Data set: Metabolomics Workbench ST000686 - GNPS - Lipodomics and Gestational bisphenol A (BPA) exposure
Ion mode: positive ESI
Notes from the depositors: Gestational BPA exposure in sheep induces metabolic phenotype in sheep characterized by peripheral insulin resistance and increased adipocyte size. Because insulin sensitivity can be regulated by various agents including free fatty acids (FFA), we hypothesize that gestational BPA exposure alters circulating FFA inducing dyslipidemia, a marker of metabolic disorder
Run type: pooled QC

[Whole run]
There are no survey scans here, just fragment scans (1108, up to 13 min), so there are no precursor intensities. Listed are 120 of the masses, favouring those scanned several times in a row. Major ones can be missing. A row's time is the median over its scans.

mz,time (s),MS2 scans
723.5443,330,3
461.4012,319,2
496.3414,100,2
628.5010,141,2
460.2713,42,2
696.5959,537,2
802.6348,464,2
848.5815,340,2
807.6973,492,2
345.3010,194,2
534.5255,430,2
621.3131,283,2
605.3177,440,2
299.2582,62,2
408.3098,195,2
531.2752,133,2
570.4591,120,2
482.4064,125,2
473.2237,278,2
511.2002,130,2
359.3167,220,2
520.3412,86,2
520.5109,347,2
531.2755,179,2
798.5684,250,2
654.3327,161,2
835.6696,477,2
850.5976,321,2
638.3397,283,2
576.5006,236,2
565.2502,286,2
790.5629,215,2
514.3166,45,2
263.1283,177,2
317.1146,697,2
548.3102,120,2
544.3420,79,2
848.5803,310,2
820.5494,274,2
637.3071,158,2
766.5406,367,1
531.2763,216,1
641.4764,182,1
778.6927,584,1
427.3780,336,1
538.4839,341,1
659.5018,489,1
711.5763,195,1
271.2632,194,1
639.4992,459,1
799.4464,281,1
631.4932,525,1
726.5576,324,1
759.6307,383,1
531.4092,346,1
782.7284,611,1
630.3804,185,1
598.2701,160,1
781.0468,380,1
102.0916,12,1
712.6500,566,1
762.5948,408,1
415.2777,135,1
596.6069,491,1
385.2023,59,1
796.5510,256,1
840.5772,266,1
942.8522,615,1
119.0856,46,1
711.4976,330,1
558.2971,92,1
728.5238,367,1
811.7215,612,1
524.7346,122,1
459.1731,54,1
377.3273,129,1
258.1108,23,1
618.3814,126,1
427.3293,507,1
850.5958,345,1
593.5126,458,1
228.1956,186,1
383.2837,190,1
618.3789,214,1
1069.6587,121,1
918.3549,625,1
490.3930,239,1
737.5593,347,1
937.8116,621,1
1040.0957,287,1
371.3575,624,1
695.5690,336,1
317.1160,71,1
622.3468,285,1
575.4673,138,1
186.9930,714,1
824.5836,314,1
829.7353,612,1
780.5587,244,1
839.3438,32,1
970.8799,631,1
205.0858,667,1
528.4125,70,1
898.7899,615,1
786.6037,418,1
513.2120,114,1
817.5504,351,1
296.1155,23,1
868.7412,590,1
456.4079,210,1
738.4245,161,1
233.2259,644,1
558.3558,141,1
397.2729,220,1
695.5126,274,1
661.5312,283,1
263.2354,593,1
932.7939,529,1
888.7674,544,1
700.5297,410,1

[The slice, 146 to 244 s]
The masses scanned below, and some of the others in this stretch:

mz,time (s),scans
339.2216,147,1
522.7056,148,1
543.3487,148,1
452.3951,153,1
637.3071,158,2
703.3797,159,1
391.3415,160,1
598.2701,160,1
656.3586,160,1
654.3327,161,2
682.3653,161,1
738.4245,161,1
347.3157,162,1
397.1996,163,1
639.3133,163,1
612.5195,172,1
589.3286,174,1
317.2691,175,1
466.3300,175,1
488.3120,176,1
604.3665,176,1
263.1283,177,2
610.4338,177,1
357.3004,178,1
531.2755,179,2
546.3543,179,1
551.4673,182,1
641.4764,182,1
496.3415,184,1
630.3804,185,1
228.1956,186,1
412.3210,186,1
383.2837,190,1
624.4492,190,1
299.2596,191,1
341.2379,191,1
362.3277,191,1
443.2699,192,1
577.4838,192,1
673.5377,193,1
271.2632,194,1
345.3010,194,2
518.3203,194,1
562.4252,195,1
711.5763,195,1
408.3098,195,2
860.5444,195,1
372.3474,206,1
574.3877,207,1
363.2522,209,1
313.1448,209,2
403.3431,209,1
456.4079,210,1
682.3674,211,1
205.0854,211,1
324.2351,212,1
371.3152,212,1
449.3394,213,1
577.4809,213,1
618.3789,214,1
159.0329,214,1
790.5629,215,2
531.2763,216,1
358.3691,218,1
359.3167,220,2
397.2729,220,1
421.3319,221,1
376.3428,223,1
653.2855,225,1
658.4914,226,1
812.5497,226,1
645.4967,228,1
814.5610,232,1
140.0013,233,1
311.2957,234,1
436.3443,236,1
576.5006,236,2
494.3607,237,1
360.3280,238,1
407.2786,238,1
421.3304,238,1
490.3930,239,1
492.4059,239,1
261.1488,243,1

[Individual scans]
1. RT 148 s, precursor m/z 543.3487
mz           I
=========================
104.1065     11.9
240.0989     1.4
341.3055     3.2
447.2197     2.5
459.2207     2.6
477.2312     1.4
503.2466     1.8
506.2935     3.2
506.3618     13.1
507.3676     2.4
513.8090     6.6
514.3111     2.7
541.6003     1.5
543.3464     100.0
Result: Low-mass fragments fit 104.1065 C5H14NO+. Often a marker: 104.1065 (choline); isomers are possible. No confident formula. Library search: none.

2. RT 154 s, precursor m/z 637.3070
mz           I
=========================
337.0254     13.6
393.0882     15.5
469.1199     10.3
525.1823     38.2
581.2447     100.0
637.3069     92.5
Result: Best ion formula, uncertain: C33H51O8P2+. This ion alone may not settle the call.
Annotated peaks:
  393.0882 C15H23O8P2+
  469.1199 C21H27O8P2+ loss of C12H24
  525.1823 C25H35O8P2+ loss of C8H16
  581.2447 C29H43O8P2+ loss of C4H8
  637.3069 C33H51O8P2+ (precursor)

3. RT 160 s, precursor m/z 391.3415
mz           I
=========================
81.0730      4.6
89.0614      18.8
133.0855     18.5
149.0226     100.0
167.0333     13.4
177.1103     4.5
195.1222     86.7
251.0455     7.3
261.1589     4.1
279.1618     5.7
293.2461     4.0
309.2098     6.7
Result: No confident formula. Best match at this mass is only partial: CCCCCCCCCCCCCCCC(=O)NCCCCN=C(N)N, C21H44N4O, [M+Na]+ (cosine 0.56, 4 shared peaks).

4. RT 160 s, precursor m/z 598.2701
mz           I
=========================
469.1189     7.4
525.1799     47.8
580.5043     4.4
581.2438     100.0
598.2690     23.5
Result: Candidate ion formulas, none certain: C38H36N3O4+, score 0.13. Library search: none.

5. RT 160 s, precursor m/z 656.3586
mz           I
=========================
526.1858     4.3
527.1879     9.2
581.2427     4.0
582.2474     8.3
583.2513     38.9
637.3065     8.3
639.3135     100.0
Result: Candidate ion formulas, none certain: C33H55NO10P+, score 0.14. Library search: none.

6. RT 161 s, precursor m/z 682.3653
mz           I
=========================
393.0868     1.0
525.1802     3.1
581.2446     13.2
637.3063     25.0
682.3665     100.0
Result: Losses from the precursor: C2H7N to 637.3063. Candidate ion formulas, none certain: C31H56NO15+, score 0.23. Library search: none.

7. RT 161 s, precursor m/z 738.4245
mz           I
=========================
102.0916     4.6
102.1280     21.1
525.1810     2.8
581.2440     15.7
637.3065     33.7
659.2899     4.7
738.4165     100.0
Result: Low-mass fragments fit 102.1280 C6H16N+, 102.0916 C5H12NO+. Candidate ion formulas, none certain: C35H64NO15+, score 0.12. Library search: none.

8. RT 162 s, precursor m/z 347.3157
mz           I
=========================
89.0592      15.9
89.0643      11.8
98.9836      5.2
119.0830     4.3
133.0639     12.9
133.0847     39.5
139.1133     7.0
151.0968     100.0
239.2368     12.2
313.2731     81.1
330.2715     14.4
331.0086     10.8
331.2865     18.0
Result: Ion C20H43O4+, likely [M+H]+ of C20H42O4; structure open.
Annotated peaks:
  151.0968 C6H15O4+ loss of C14H28
  313.2731 C19H37O3+
Candidates for C20H42O4 [M+H]+, with the chance of each:
  2-[2-(2-tetradecoxyethoxy)ethoxy]ethanol, CCCCCCCCCCCCCCOCCOCCOCCO: 0.39
  1-[2-[2-(2-heptoxyethoxy)ethoxy]ethoxy]heptane, CCCCCCCOCCOCCOCCOCCCCCCC: 0.04
  1-[2-[2-(2-hexoxyethoxy)ethoxy]ethoxy]octane, CCCCCCCCOCCOCCOCCOCCCCCC: 0.04
  1-[2-[2-(2-butoxyethoxy)ethoxy]ethoxy]decane, CCCCCCCCCCOCCOCCOCCOCCCC: 0.04
  2-[2-(2-tetradecan-2-yloxyethoxy)ethoxy]ethanol, CCCCCCCCCCCCC(C)OCCOCCOCCO: 0.03
  not listed: 0.46

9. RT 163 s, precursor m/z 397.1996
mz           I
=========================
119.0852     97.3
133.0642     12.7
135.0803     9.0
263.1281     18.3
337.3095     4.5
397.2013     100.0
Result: Ion formula C24H29O5+; adduct and structure open.
Annotated peaks:
  119.0852 C9H11+
  133.0642 C9H9O+
  135.0803 C9H11O+
  263.1281 C15H19O4+ loss of C9H10O
  397.2013 C24H29O5+ (precursor)
Candidates for C24H30O6 [M+H-H2O]+, with the chance of each:
  Dimethyldibenzylidene sorbitol, Cc1ccc(C2OC3COC(c4ccc(C)c(C)c4)OC3C(C(O)CO)O2)cc1C: 0.21
  Cc1ccc(C)c(C2OC3COC(c4cc(C)ccc4C)OC3C(C(O)CO)O2)c1: 0.04
  not listed: 0.75

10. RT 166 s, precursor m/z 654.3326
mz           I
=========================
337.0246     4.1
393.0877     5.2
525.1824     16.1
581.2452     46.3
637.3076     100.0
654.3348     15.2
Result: [M+NH4]+ of C33H50O8P2; best candidate, uncertain: CC(C)(C)c1ccc(OP2(=O)OCC3(CO2)COP(=O)(Oc2ccc(C(C)(C)C)cc2C(C)(C)C)OC3)c(C(C)(C)C)c1.
Annotated peaks:
  525.1824 C25H35O8P2+ loss of C8H19N
  581.2452 C29H43O8P2+ loss of C4H11N
  637.3076 C33H51O8P2+ loss of NH3
  654.3348 C33H54NO8P2+ (precursor)
Candidates for C33H50O8P2 [M+NH4]+, with the chance of each:
  CC(C)(C)c1ccc(OP2(=O)OCC3(CO2)COP(=O)(Oc2ccc(C(C)(C)C)cc2C(C)(C)C)OC3)c(C(C)(C)C)c1: 0.63
  not listed: 0.37

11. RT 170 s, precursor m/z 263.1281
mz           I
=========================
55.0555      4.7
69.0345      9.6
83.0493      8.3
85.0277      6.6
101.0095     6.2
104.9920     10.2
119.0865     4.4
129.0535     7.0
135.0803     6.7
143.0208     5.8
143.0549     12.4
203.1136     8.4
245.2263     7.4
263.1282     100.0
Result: Best ion formula, uncertain: C15H19O4+. This scan alone may not settle the call.

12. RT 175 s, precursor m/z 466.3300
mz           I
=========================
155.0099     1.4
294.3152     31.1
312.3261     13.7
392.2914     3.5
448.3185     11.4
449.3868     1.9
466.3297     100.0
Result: Ion C23H49NO6P+, likely [M+H]+ of C23H48NO6P; structure open. Class: Glycerophospholipids.
Annotated peaks:
  155.0099 C3H8O5P+
  294.3152 C20H40N+ loss of C3H9O6P
  312.3261 C20H42NO+ loss of C3H7O5P
  392.2914 C20H43NO4P+ loss of C3H6O2
  448.3185 C23H47NO5P+ loss of H2O
  466.3297 C23H49NO6P+ (precursor)

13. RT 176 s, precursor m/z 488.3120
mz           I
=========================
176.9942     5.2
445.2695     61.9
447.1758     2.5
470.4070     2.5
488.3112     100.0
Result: Elutes with scan 12, and the two masses fit one molecule, C23H48NO6P, as [M+H]+ there and [M+Na]+ here. A weak lead: LPE O-18:1, C23H48NO6P, [M+Na]+.
Annotated peaks:
  445.2695 C21H43NaO6P+ loss of C2H5N
  488.3112 C23H48NNaO6P+ (precursor)

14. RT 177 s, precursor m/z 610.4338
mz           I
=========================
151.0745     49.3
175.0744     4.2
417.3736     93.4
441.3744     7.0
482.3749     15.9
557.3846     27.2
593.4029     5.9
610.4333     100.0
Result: Ion C34H60NO8+, likely [M+NH4]+ of C34H56O8; structure open.
Annotated peaks:
  151.0745 C9H11O2+
  175.0744 C11H11O2+
  417.3736 C28H49O2+ loss of C6H11NO6
  441.3744 C30H49O2+ loss of C4H11NO6
  482.3749 C32H50O3+•
  557.3846 C34H53O6+ loss of 2 H2O + NH3
  593.4029 C34H57O8+ loss of NH3
  610.4333 C34H60NO8+ (precursor)
Candidates for C34H56O8 [M+NH4]+, with the chance of each:
  Cc1c(OC2OC(C(=O)O)C(O)C(O)C2O)cc2c(c1C)OC(C)(CCCC(C)CCCC(C)CCCC(C)C)CC2 (in silico): 0.19
  not listed: 0.81

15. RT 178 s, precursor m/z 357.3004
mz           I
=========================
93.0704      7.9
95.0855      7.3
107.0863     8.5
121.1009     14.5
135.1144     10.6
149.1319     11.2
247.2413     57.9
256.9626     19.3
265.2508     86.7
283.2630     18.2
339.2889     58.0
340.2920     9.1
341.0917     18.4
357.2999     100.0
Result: Tentative: MG 18:1 (C21H40O4, [M+H]+). Double-bond position and branching are not determined.
Annotated peaks:
  93.0704 C7H9+
  95.0855 C7H11+
  107.0863 C8H11+
  121.1009 C9H13+
  149.1319 C11H17+
  247.2413 C18H31+
  265.2508 C18H33O+ loss of C3H8O3
  283.2630 C18H35O2+ loss of C3H6O2
  339.2889 C21H39O3+ loss of H2O
  357.2999 C21H41O4+ (precursor)

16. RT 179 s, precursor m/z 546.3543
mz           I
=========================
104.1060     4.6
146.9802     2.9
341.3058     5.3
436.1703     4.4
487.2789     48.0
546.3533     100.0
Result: Ion formula C26H54NNaO7P+; adduct and structure open. Class: Glycerophospholipids.
Annotated peaks:
  104.1060 C5H14NO+
  341.3058 C21H41O3+
  487.2789 C23H45NaO7P+ loss of C3H9N
  546.3533 C26H54NNaO7P+ (precursor)

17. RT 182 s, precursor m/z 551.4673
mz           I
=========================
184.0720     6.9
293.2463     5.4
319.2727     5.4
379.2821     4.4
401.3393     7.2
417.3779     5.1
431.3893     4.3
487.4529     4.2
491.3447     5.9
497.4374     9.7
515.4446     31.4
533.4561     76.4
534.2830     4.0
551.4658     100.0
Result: Best ion formula, uncertain: C34H63O5+.
Annotated peaks:
  293.2463 C19H33O2+
  379.2821 C23H39O4+ loss of C11H24O
  431.3893 C29H51O2+ loss of C5H12O3
  487.4529 C33H59O2+ loss of CH2O2 + H2O
  497.4374 C34H57O2+ loss of 3 H2O
  515.4446 C34H59O3+ loss of 2 H2O
  533.4561 C34H61O4+ loss of H2O
  551.4658 C34H63O5+ (precursor)

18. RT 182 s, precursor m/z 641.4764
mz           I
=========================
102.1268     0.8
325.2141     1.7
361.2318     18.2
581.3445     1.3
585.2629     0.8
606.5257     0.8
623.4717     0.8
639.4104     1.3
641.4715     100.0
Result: Best ion formula, uncertain: C35H65N2O8+. This ion alone may not settle the call.
Annotated peaks:
  102.1268 C6H16N+
  325.2141 C22H29O2+
  361.2318 C17H33N2O6+
  641.4715 C35H65N2O8+ (precursor)

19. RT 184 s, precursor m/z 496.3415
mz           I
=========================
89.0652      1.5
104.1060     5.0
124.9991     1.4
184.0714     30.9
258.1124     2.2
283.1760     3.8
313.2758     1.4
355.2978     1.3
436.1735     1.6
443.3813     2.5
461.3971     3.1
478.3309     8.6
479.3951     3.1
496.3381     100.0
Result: Lipid: LPC 16:0 (C24H50NO7P, [M+H]+). Branching and the place of the chain on the backbone are not determined.
Annotated peaks:
  104.1060 C5H14NO+
  124.9991 C2H6O4P+
  478.3309 C24H49NO6P+ loss of H2O
  496.3381 C24H51NO7P+ (precursor)

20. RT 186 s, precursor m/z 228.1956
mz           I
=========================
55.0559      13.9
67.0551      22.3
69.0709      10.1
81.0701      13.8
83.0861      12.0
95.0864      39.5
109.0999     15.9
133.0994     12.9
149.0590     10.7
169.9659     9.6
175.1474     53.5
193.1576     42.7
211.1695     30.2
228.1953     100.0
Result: Ion formula C13H26NO2+; adduct and structure open.
Annotated peaks:
  67.0551 C5H7+ loss of C8H19NO2
  81.0701 C6H9+ loss of C7H17NO2
  83.0861 C6H11+ loss of C7H15NO2
  95.0864 C7H11+ loss of C6H15NO2
  109.0999 C8H13+ loss of C5H13NO2
  175.1474 C13H19+ loss of 2 H2O + NH3
  193.1576 C13H21O+ loss of H2O + NH3
  211.1695 C13H23O2+ loss of NH3
  228.1953 C13H26NO2+ (precursor)

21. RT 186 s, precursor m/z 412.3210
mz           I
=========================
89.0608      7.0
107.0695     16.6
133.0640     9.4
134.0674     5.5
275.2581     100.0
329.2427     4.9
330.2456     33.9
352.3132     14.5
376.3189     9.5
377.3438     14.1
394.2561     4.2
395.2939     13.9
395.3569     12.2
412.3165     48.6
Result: Losses from the precursor: NH3 to 395.2939. Low-mass fragments fit 107.0695 C4H11O3+. No confident formula. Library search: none.

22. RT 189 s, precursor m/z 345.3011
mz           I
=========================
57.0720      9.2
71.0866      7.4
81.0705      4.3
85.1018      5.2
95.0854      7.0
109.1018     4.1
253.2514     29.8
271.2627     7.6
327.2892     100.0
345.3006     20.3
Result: Ion formula C20H41O4+; adduct and structure open. Class: Glycerolipids.
Annotated peaks:
  81.0705 C6H9+
  85.1018 C6H13+
  95.0854 C7H11+
  109.1018 C8H13+
  253.2514 C17H33O+ loss of C3H8O3
  271.2627 C17H35O2+ loss of C3H6O2
  327.2892 C20H39O3+ loss of H2O
  345.3006 C20H41O4+ (precursor)

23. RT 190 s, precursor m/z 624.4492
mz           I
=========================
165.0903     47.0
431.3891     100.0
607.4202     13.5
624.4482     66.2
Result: Ion C35H62NO8+, likely [M+NH4]+ of C35H58O8; structure open.
Annotated peaks:
  165.0903 C10H13O2+
  431.3891 C29H51O2+ loss of C6H11NO6
  607.4202 C35H59O8+ loss of NH3
  624.4482 C35H62NO8+ (precursor)
Candidates for C35H58O8 [M+NH4]+, with the chance of each:
  Cc1c(C)c2c(c(C)c1OC1OC(C(=O)O)C(O)C(O)C1O)CCC(C)(CCCC(C)CCCC(C)CCCC(C)C)O2 (in silico): 0.23
  not listed: 0.77

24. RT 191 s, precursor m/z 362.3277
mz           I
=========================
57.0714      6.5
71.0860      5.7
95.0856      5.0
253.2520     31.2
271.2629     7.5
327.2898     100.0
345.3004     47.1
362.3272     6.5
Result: Probably MG 17:0, C20H40O4, as [M+NH4]+.
Annotated peaks:
  71.0860 C5H11+
  95.0856 C7H11+
  253.2520 C17H33O+
  271.2629 C17H35O2+ loss of C3H9NO2
  327.2898 C20H39O3+ loss of H2O + NH3
  345.3004 C20H41O4+ loss of NH3
  362.3272 C20H44NO4+ (precursor)

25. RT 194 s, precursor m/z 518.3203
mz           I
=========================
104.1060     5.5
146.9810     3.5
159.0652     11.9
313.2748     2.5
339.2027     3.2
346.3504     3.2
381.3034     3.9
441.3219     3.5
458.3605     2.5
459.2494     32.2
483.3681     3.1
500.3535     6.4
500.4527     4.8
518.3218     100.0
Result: Probably LPC 16:0, C24H50NO7P, as [M+Na]+.
Annotated peaks:
  104.1060 C5H14NO+
  146.9810 C2H5NaO4P+
  159.0652 C7H11O4+
  313.2748 C19H37O3+
  459.2494 C21H41NaO7P+ loss of C3H9N
  518.3218 C24H50NNaO7P+ (precursor)

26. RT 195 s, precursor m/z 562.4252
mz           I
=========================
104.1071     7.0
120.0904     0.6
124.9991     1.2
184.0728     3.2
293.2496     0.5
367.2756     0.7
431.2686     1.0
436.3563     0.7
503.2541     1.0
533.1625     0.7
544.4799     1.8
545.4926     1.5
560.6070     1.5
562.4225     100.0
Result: Ion formula C30H61NO6P+; adduct and structure open.
Annotated peaks:
  104.1071 C5H14NO+
  124.9991 C2H6O4P+
  184.0728 C5H15NO4P+
  436.3563 C23H51NO4P+ loss of C7H10O2
  562.4225 C30H61NO6P+ (precursor)

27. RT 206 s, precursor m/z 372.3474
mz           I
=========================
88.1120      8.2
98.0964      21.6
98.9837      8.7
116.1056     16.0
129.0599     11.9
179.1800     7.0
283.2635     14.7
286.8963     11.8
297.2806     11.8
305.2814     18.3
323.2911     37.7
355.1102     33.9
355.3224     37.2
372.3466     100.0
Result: Best ion formula, uncertain: C22H46NO3+.

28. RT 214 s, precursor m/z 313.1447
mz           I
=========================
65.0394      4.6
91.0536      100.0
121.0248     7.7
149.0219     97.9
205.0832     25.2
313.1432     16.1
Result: [M+H]+ of C19H20O4: Benzyl butyl phthalate, CCCCOC(=O)c1ccccc1C(=O)OCc1ccccc1, or an isomer much like it.
Annotated peaks:
  65.0394 C5H5+
  91.0536 C7H7+
  149.0219 C8H5O3+ loss of C11H16O
  313.1432 C19H21O4+ (precursor)
Candidates for C19H20O4 [M+H]+, with the chance of each:
  Benzyl butyl phthalate, CCCCOC(=O)c1ccccc1C(=O)OCc1ccccc1: 0.42
  not listed: 0.58

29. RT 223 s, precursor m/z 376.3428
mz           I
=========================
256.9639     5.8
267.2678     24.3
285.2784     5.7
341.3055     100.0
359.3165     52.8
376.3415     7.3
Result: Ion C21H46NO4+, likely [M+NH4]+ of C21H42O4; structure open.
Annotated peaks:
  267.2678 C18H35O+
  285.2784 C18H37O2+ loss of C3H9NO2
  341.3055 C21H41O3+ loss of H2O + NH3
  359.3165 C21H43O4+ loss of NH3
  376.3415 C21H46NO4+ (precursor)

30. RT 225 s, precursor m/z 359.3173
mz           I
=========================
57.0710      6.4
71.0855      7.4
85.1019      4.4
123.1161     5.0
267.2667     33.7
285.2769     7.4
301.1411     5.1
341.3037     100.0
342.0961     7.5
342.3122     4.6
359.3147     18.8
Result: Appears at about the same time as scan 29, and together they fit one molecule, C21H42O4, as [M+NH4]+ there and [M+H]+ here. Level 3: C21H42O4 | [M+H]+ | MG 18:0 or isomer.
Annotated peaks:
  71.0855 C5H11+
  85.1019 C6H13+
  123.1161 C9H15+
  267.2667 C18H35O+ loss of C3H8O3
  285.2769 C18H37O2+ loss of C3H6O2
  341.3037 C21H41O3+ loss of H2O
  359.3147 C21H43O4+ (precursor)

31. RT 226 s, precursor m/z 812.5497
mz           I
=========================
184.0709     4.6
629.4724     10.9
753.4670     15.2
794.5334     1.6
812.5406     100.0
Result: Best ion formula, uncertain: C42H80NNaO10P+. This ion alone may not settle the call.
Annotated peaks:
  753.4670 C39H71NaO10P+ loss of C3H9N
  794.5334 C42H78NNaO9P+ loss of H2O
  812.5406 C42H80NNaO10P+ (precursor)

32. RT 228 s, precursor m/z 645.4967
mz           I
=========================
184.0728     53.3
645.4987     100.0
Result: [M+H]+ of SM 30:2;O2, C35H69N2O6P (rule-based lipid annotation). Only the total of carbons and double bonds is known.
Annotated peaks:
  184.0728 C5H15NO4P+
  645.4987 C35H70N2O6P+ (precursor)

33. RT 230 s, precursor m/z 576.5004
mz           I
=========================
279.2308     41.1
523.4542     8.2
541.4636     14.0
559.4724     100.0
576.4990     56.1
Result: Ion C36H66NO4+, likely [M+NH4]+ of C36H62O4; structure open. Class: Fatty Acyls.
Annotated peaks:
  279.2308 C18H31O2+
  541.4636 C36H61O3+ loss of H2O + NH3
  559.4724 C36H63O4+ loss of NH3
  576.4990 C36H66NO4+ (precursor)

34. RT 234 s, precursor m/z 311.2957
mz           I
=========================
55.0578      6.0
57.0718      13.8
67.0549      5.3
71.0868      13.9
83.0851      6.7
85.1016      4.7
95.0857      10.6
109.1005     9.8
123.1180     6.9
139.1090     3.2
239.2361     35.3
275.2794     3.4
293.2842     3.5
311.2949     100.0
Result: Ion formula C20H39O2+; adduct and structure open.
Annotated peaks:
  67.0549 C5H7+
  83.0851 C6H11+
  85.1016 C6H13+
  95.0857 C7H11+
  109.1005 C8H13+
  239.2361 C16H31O+ loss of C4H8O
  293.2842 C20H37O+ loss of H2O
  311.2949 C20H39O2+ (precursor)
Candidates for C20H40O3 [M+H-H2O]+, with the chance of each:
  3-hydroxybutyl hexadecanoate, CCCCCCCCCCCCCCCC(=O)OCCC(C)O: 0.07
  2-hydroxybutyl hexadecanoate, CCCCCCCCCCCCCCCC(=O)OCC(O)CC: 0.05
  not listed: 0.88

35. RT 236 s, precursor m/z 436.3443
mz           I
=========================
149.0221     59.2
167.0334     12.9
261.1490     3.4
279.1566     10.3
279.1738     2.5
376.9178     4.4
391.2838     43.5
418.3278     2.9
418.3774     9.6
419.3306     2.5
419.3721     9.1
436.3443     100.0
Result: Ion C26H46NO4+, likely [M+NH4]+ of C26H42O4; structure open. Class: Benzene and substituted derivatives.
Annotated peaks:
  149.0221 C8H5O3+
  167.0334 C8H7O4+
  279.1566 C16H23O4+ loss of C10H23N
  391.2838 C24H39O4+ loss of C2H7N
  418.3278 C26H44NO3+ loss of H2O
  436.3443 C26H46NO4+ (precursor)

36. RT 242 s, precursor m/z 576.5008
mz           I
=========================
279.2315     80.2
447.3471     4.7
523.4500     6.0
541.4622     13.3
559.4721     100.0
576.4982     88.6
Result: Ion C36H66NO4+, likely [M+NH4]+ of C36H62O4; structure open.
Annotated peaks:
  279.2315 C18H31O2+
  447.3471 C28H47O4+ loss of C8H19N
  523.4500 C36H59O2+ loss of 2 H2O + NH3
  541.4622 C36H61O3+ loss of H2O + NH3
  559.4721 C36H63O4+ loss of NH3
  576.4982 C36H66NO4+ (precursor)

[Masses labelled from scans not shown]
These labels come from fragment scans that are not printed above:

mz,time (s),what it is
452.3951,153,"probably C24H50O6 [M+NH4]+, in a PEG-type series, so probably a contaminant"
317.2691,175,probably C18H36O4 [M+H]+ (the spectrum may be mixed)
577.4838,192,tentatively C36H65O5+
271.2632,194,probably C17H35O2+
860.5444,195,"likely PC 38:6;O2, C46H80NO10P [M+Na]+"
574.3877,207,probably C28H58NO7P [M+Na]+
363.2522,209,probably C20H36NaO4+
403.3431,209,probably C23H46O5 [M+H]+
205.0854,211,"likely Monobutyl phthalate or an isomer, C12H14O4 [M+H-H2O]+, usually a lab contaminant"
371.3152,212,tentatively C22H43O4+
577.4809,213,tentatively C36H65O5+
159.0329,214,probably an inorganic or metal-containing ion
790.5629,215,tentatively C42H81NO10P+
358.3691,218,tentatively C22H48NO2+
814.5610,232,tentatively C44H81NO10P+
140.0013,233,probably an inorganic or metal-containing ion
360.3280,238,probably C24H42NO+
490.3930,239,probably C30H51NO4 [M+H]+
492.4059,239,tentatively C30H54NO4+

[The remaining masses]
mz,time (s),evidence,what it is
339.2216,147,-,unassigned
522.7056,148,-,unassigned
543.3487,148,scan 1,unassigned
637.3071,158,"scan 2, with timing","probably [M+H]+ of the molecule that gives 654.3327 (C33H50O8P2), usually a lab contaminant"
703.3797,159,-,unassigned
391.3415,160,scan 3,unassigned
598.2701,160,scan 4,unassigned
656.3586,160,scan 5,unassigned
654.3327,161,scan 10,"tentatively CC(C)(C)c1ccc(OP2(=O)OCC3(CO2)COP(=O)(Oc2ccc(C(C)(C)C)cc2C(C)(C)C)OC3)c(C(C)(C)C)c1, C33H50O8P2 [M+NH4]+, usually a lab contaminant"
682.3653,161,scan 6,unassigned
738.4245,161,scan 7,unassigned
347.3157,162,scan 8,probably C20H42O4 [M+H]+
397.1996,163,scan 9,C24H29O5+
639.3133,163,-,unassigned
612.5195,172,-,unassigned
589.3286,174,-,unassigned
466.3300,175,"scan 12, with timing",probably [M+H]+ of the molecule that gives 488.3120 (tentatively LPE O-18:1)
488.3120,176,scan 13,"tentatively LPE O-18:1, C23H48NO6P [M+Na]+"
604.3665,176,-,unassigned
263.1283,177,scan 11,tentatively C15H19O4+
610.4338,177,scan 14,probably C34H56O8 [M+NH4]+
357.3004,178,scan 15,"tentatively MG 18:1 or an isomer, C21H40O4 [M+H]+"
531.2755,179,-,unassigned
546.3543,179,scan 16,C26H54NNaO7P+
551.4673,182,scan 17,tentatively C34H63O5+
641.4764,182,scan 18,tentatively C35H65N2O8+
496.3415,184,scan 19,"LPC 16:0, C24H50NO7P [M+H]+"
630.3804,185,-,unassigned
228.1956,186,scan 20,C13H26NO2+
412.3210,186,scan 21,unassigned
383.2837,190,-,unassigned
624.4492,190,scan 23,probably C35H58O8 [M+NH4]+
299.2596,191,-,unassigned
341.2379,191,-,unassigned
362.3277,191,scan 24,"likely MG 17:0, C20H40O4 [M+NH4]+"
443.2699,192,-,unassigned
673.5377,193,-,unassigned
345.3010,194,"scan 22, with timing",probably [M+H]+ of the molecule that gives 362.3277 (likely MG 17:0)
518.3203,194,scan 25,"likely LPC 16:0, C24H50NO7P [M+Na]+"
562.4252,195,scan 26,C30H61NO6P+
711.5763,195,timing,probably [2M+Na]+ of the molecule that gives 362.3277 (likely MG 17:0)
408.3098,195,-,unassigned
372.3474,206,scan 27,tentatively C22H46NO3+
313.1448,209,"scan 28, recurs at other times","Benzyl butyl phthalate or an isomer, C19H20O4 [M+H]+, usually a lab contaminant (perhaps background, or a peak's tail)"
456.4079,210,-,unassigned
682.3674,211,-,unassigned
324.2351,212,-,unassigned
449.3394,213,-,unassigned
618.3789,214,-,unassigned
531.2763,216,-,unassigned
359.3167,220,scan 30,"tentatively MG 18:0 or an isomer, C21H42O4 [M+H]+"
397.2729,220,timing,probably [M+K]+ of the molecule that gives 359.3167 (tentatively MG 18:0 or an isomer)
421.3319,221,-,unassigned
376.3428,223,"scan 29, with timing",probably [M+NH4]+ of the molecule that gives 359.3167 (tentatively MG 18:0 or an isomer)
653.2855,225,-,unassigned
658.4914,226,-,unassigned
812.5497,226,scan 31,tentatively C42H80NNaO10P+
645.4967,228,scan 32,"SM 30:2;O2, C35H69N2O6P [M+H]+"
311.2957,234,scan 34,C20H39O2+
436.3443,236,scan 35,probably C26H42O4 [M+NH4]+
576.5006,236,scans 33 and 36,probably C36H62O4 [M+NH4]+
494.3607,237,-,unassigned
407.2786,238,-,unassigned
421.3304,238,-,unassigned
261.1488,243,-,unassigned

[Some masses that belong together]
- At 161 s, 2 masses probably come from one molecule, tentatively CC(C)(C)c1ccc(OP2(=O)OCC3(CO2)COP(=O)(Oc2ccc(C(C)(C)C)cc2C(C)(C)C)OC3)c(C(C)(C)C)c1 (C33H50O8P2), usually a lab contaminant: 654.3327 [M+NH4]+ and 637.3071 [M+H]+.
- At 176 s, 2 masses probably come from one molecule, tentatively LPE O-18:1 (C23H48NO6P): 488.3120 [M+Na]+ and 466.3300 [M+H]+.
- At 191 s, 3 masses probably come from one molecule, likely MG 17:0 (C20H40O4): 362.3277 [M+NH4]+, 345.3010 [M+H]+ and 711.5763 [2M+Na]+.
- At 220 s, 3 masses probably come from one molecule, tentatively MG 18:0 or an isomer (C21H42O4): 359.3167 [M+H]+, 376.3428 [M+NH4]+ and 397.2729 [M+K]+.